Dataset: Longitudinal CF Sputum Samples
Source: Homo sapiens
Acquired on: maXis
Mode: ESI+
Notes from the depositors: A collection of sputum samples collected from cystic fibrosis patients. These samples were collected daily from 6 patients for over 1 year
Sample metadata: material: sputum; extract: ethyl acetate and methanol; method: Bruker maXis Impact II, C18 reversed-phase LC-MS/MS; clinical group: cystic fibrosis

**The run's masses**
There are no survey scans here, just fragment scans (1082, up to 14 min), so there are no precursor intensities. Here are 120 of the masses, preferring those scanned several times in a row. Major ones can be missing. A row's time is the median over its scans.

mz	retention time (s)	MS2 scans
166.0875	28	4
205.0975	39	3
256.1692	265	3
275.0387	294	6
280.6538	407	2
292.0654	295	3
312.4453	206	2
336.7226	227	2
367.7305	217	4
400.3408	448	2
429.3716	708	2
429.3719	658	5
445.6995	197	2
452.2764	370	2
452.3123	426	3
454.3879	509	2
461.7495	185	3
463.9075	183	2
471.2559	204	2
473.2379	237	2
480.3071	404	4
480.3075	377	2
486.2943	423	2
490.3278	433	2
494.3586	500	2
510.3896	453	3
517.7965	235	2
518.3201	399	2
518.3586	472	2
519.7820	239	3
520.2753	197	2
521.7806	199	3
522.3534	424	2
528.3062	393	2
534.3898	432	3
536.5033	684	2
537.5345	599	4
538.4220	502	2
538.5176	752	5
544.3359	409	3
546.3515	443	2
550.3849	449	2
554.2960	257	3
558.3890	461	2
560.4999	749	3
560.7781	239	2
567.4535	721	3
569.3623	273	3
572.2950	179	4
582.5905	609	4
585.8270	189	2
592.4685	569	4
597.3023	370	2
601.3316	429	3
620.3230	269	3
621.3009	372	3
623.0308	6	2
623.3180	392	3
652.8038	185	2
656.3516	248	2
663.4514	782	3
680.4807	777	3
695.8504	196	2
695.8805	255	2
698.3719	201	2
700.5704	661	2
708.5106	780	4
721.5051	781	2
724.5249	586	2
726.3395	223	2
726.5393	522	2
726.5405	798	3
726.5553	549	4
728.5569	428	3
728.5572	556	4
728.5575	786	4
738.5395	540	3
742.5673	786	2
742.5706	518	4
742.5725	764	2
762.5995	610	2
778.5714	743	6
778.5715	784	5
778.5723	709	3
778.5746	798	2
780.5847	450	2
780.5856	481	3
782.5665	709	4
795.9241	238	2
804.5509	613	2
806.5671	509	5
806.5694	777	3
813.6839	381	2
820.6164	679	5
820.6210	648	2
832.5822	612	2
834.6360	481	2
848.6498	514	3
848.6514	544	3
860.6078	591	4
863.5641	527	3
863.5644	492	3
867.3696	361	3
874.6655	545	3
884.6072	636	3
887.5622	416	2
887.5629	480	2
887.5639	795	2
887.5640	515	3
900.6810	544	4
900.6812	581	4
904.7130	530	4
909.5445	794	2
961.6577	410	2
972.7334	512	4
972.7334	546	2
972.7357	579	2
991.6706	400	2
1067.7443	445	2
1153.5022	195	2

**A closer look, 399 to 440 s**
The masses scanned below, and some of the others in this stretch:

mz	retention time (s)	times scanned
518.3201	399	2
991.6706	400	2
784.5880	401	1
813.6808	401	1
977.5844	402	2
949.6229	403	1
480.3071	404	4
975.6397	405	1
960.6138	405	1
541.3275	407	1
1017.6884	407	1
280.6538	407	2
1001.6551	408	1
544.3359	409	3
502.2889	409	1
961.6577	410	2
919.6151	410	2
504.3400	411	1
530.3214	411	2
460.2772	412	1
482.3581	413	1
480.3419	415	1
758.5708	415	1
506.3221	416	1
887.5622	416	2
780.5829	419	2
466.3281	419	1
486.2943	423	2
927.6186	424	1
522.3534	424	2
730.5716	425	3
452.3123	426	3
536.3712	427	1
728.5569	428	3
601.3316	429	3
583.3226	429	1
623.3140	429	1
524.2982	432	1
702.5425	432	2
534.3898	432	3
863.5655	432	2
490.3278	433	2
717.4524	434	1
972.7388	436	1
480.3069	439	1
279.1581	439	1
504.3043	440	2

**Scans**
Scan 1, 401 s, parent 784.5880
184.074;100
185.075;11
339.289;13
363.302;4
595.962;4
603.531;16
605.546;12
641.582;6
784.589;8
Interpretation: Likely the lipid PC 36:3 (C44H82NO8P, [M+H]+). Estimated probability 0.75.
Peak formulas, by exact mass:
  784.589 = C44H83NO8P+ precursor
  363.302 = C20H44O3P+
  339.289 = C21H39O3+

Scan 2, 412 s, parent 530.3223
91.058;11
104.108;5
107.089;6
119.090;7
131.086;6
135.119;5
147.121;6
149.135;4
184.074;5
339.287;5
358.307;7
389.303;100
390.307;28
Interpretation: lysophosphatidylethanolamine; LPE 22:4; C27H48NO7P; [M+H]+.
Peak formulas, by exact mass:
  149.135 = C11H17+
  135.119 = C10H15+
  131.086 = C10H11+

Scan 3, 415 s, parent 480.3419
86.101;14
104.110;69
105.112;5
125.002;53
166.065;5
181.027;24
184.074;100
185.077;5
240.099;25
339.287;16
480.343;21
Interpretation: C24H51NO6P+; most likely C24H50NO6P as [M+H]+. No structure assigned. Estimated probability 0.99. Class: Glycerophospholipids.
Peak formulas, by exact mass:
  480.343 = C24H51NO6P+ precursor
  240.099 = C8H19NO5P+
  181.027 = C5H10O5P+

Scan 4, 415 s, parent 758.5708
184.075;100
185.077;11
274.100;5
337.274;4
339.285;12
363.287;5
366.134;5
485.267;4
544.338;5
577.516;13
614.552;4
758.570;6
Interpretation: [M+H]+ of PC 34:2, C42H80NO8P (rule-based lipid annotation).
Peak formulas, by exact mass:
  758.570 = C42H81NO8P+ precursor
  544.338 = C28H51NO7P+
  337.274 = C21H37O3+

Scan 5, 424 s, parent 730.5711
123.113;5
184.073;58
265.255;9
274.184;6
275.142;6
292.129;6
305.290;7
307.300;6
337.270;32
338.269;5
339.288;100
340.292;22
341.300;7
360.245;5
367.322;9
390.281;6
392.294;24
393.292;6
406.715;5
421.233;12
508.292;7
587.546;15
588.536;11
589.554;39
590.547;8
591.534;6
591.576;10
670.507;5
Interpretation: Composition C41H81NO7P+; not identified further. Estimated probability 1.00. Class: Glycerophospholipids.
Peak formulas, by exact mass:
  591.576 = C39H75O3+ loss of C2H6NO4P
  587.546 = C39H71O3+
  421.233 = C20H38O7P+
  367.322 = C23H43O3+
  338.269 = C20H36NO3+
  307.300 = C21H39O+
  274.184 = C17H24NO2+
  265.255 = C18H33O+

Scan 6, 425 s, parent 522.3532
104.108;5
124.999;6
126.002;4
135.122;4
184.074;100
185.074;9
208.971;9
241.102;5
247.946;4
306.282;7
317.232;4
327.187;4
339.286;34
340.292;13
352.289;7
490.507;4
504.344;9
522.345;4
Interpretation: [M+H]+ of LPC 18:1, C26H52NO7P (rule-based lipid annotation). The chain is known only by its carbons and double bonds.
Peak formulas, by exact mass:
  504.344 = C26H51NO6P+ loss of H2O
  352.289 = C21H38NO3+
  306.282 = C20H36NO+
  124.999 = C2H6O4P+
  104.108 = C5H14NO+

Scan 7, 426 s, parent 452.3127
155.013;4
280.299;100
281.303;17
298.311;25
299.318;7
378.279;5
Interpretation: Tentative composition C22H47NO6P+. This scan alone may not settle the call.

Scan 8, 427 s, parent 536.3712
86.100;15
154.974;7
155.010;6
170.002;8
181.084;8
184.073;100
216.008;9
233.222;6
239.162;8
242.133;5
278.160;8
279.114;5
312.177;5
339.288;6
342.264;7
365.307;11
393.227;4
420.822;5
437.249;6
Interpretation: Tentatively the lipid LPC 19:1 (C27H54NO7P, [M+H]+). Estimated probability 0.51.
Peak formulas, by exact mass:
  365.307 = C23H41O3+
  342.264 = C19H36NO4+ loss of C8H19O3P
  339.288 = C21H39O3+ loss of C6H16NO4P
  279.114 = C15H20O3P+
  170.002 = C6H5NO3P+
  155.010 = C3H8O5P+
  154.974 = C2H4O6P+

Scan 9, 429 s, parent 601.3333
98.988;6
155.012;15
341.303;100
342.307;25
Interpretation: Tentative composition C27H54O12P+. This scan alone may not settle the call.

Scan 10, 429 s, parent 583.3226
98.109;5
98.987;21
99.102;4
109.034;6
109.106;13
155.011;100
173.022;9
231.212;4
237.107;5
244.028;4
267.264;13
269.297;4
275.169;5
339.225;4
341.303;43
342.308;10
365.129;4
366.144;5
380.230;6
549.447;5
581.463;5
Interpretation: Tentative composition C32H48NaO8+. This scan alone may not settle the call. Estimated probability 0.79.
Peak formulas, by exact mass:
  173.022 = C8H6NaO3+

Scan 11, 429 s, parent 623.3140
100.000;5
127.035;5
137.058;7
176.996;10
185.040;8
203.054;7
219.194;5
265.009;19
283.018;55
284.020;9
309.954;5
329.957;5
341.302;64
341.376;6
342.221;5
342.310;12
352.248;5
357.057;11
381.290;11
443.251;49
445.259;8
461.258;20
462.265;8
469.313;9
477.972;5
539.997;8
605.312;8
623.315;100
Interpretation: Tentatively the lipid LPI 18:0 (C27H53O12P, [M+Na]+). Estimated probability 0.62.
Peak formulas, by exact mass:
  623.315 = C27H53NaO12P+ precursor
  605.312 = C27H51NaO11P+ loss of H2O
  341.376 = C23H49O+
  203.054 = C6H12NaO6+
  137.058 = C6H10NaO2+

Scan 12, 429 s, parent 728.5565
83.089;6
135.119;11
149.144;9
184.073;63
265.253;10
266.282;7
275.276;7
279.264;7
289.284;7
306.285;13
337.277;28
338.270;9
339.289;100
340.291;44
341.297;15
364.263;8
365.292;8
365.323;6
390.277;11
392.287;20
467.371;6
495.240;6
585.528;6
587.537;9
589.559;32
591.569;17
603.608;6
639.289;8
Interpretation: Composition C41H79NO7P+; not identified further. Estimated probability 0.96. Class: Glycerophospholipids.
Peak formulas, by exact mass:
  589.559 = C39H73O3+ loss of C2H6NO4P
  585.528 = C39H69O3+
  390.277 = C20H41NO4P+
  339.289 = C21H39O3+
  338.270 = C20H36NO3+
  337.277 = C21H37O3+
  275.276 = C20H35+
  265.253 = C18H33O+
  135.119 = C10H15+

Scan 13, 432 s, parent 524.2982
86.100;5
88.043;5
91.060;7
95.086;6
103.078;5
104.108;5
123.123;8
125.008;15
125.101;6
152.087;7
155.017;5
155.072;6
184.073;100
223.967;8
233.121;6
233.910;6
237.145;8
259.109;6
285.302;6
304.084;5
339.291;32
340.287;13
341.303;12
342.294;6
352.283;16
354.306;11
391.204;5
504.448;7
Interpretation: Tentatively the lipid LPS 18:1 (C24H46NO9P, [M+H]+). Estimated probability 0.58.
Peak formulas, by exact mass:
  391.204 = C22H32O4P+
  354.306 = C21H40NO3+ loss of C3H7O6P
  340.287 = C20H38NO3+ loss of C4H9O6P
  339.291 = C21H39O3+ loss of C3H8NO6P
  304.084 = C8H19NO9P+
  259.109 = C12H20O4P+
  233.121 = C14H17O3+
  155.072 = C8H11O3+
  104.108 = C5H14NO+
  95.086 = C7H11+

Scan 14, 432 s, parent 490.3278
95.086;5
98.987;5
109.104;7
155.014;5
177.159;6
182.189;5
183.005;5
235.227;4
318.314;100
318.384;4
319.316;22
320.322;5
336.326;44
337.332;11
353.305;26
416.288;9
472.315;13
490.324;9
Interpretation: C25H49NO6P+; most likely C25H48NO6P as [M+H]+. No structure assigned. Estimated probability 0.83. Class: Glycerophospholipids.
Candidates for C25H48NO6P [M+H]+, with the chance of each:
  CCC=CCC=CCC=CCCCCCCCCCCNCCOP(=O)(O)OCC(O)CO (in silico) 0.06
  CCCCCCCCC=CCCCCCCCCC#COCC(O)COP(=O)(O)OCCN 0.04
  none of these 0.90
Peak formulas, by exact mass:
  353.305 = C22H41O3+ loss of C3H8NO3P
  336.326 = C22H42NO+ loss of C3H7O5P
  318.314 = C22H40N+ loss of C3H9O6P
  183.005 = C4H8O6P+
  95.086 = C7H11+

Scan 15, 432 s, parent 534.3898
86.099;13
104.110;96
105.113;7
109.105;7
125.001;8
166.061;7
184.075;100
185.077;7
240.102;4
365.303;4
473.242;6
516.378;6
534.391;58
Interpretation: Composition C28H57NO6P+; not identified further. This scan alone may not settle the call.

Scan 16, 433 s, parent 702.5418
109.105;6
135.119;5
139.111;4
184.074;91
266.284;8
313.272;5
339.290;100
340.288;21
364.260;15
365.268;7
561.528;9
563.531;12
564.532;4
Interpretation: Composition C39H77NO7P+; not identified further. Estimated probability 1.00. Class: Glycerophospholipids.
Peak formulas, by exact mass:
  561.528 = C37H69O3+ loss of C2H8NO4P
  365.268 = C22H37O4+
  364.260 = C18H39NO4P+
  340.288 = C20H38NO3+
  339.290 = C21H39O3+
  266.284 = C18H36N+
  135.119 = C10H15+

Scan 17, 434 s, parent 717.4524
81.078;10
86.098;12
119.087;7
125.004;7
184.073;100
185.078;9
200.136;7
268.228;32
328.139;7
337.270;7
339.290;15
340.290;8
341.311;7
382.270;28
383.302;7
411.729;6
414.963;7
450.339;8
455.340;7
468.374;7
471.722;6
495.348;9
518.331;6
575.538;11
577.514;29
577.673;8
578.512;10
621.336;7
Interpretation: Fragments with one fitting formula: 119.087 C9H11+, 86.098 C5H12N+. Formula: undetermined. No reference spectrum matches.

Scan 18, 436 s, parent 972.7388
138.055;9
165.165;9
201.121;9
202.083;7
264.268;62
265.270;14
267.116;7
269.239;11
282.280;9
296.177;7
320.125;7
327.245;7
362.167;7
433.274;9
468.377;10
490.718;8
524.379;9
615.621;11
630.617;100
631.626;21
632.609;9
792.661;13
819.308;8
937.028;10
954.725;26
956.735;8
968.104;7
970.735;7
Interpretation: Likely the lipid Hex2Cer 42:2;O2 (C54H101NO13, [M+H]+). Estimated probability 0.75.
Peak formulas, by exact mass:
  954.725 = C54H100NO12+ loss of H2O
  630.617 = C42H80NO2+
  433.274 = C29H37O3+
  362.167 = C12H28NO11+
  282.280 = C18H36NO+
  267.116 = C21H15+
  264.268 = C18H34N+
  165.165 = C12H21+
  138.055 = C7H8NO2+

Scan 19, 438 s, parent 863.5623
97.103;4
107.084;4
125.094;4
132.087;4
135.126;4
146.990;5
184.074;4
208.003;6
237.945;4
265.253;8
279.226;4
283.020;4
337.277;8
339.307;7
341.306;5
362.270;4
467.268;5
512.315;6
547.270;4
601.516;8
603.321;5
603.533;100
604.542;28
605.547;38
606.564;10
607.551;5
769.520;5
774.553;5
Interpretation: Likely the lipid PI 36:2 (C45H83O13P, [M+H]+). Estimated probability 0.75.
Peak formulas, by exact mass:
  603.321 = C26H52O13P+
  547.270 = C26H44O10P+
  467.268 = C25H39O8+
  341.306 = C21H41O3+
  339.307 = C25H39+
  337.277 = C21H37O3+
  265.253 = C18H33O+
  97.103 = C7H13+

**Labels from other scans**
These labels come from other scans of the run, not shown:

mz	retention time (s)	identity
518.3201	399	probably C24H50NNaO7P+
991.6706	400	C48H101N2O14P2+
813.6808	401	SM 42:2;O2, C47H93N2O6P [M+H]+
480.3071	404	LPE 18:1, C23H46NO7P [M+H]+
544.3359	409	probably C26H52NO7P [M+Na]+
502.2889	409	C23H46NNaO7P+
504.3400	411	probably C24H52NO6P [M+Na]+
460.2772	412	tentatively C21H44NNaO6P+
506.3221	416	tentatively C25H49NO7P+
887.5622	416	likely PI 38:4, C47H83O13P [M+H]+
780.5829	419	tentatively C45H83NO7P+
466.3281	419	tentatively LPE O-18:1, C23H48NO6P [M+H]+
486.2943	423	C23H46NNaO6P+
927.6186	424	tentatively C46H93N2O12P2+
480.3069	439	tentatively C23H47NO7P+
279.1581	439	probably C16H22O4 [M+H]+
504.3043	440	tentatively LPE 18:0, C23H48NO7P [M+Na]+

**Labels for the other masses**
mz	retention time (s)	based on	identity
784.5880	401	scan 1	likely PC 36:3, C44H82NO8P [M+H]+
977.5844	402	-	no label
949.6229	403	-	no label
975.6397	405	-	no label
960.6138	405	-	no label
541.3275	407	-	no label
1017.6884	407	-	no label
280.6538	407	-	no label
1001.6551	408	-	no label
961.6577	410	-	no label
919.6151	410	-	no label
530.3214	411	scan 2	LPE 22:4, C27H48NO7P [M+H]+
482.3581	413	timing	probably [M+H]+ of the molecule that gives 504.3400 (C24H52NO6P)
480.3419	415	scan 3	probably C24H50NO6P [M+H]+
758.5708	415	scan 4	PC 34:2, C42H80NO8P [M+H]+
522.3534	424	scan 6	LPC 18:1, C26H52NO7P [M+H]+
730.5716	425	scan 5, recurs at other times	C41H81NO7P+ (perhaps background, or a peak's tail)
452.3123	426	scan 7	tentatively C22H47NO6P+
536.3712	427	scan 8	tentatively LPC 19:1, C27H54NO7P [M+H]+
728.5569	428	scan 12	C41H79NO7P+
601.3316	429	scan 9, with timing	probably [M+H]+ of the molecule that gives 623.3140 (tentatively LPI 18:0)
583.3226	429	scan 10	tentatively C32H48NaO8+
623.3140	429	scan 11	tentatively LPI 18:0, C27H53O12P [M+Na]+
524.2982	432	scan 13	tentatively LPS 18:1, C24H46NO9P [M+H]+
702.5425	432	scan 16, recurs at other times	C39H77NO7P+ (perhaps background, or a peak's tail)
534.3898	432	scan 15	probably C28H57NO6P+
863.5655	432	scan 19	likely PI 36:2, C45H83O13P [M+H]+
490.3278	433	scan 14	probably C25H48NO6P [M+H]+
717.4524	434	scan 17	no label
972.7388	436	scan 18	likely Hex2Cer 42:2;O2, C54H101NO13 [M+H]+

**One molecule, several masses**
- At 411 s, 2 masses probably come from one molecule, C24H52NO6P: 504.3400 [M+Na]+ and 482.3581 [M+H]+.
- At 429 s, 2 masses probably come from one molecule, tentatively LPI 18:0 (C27H53O12P): 623.3140 [M+Na]+ and 601.3316 [M+H]+.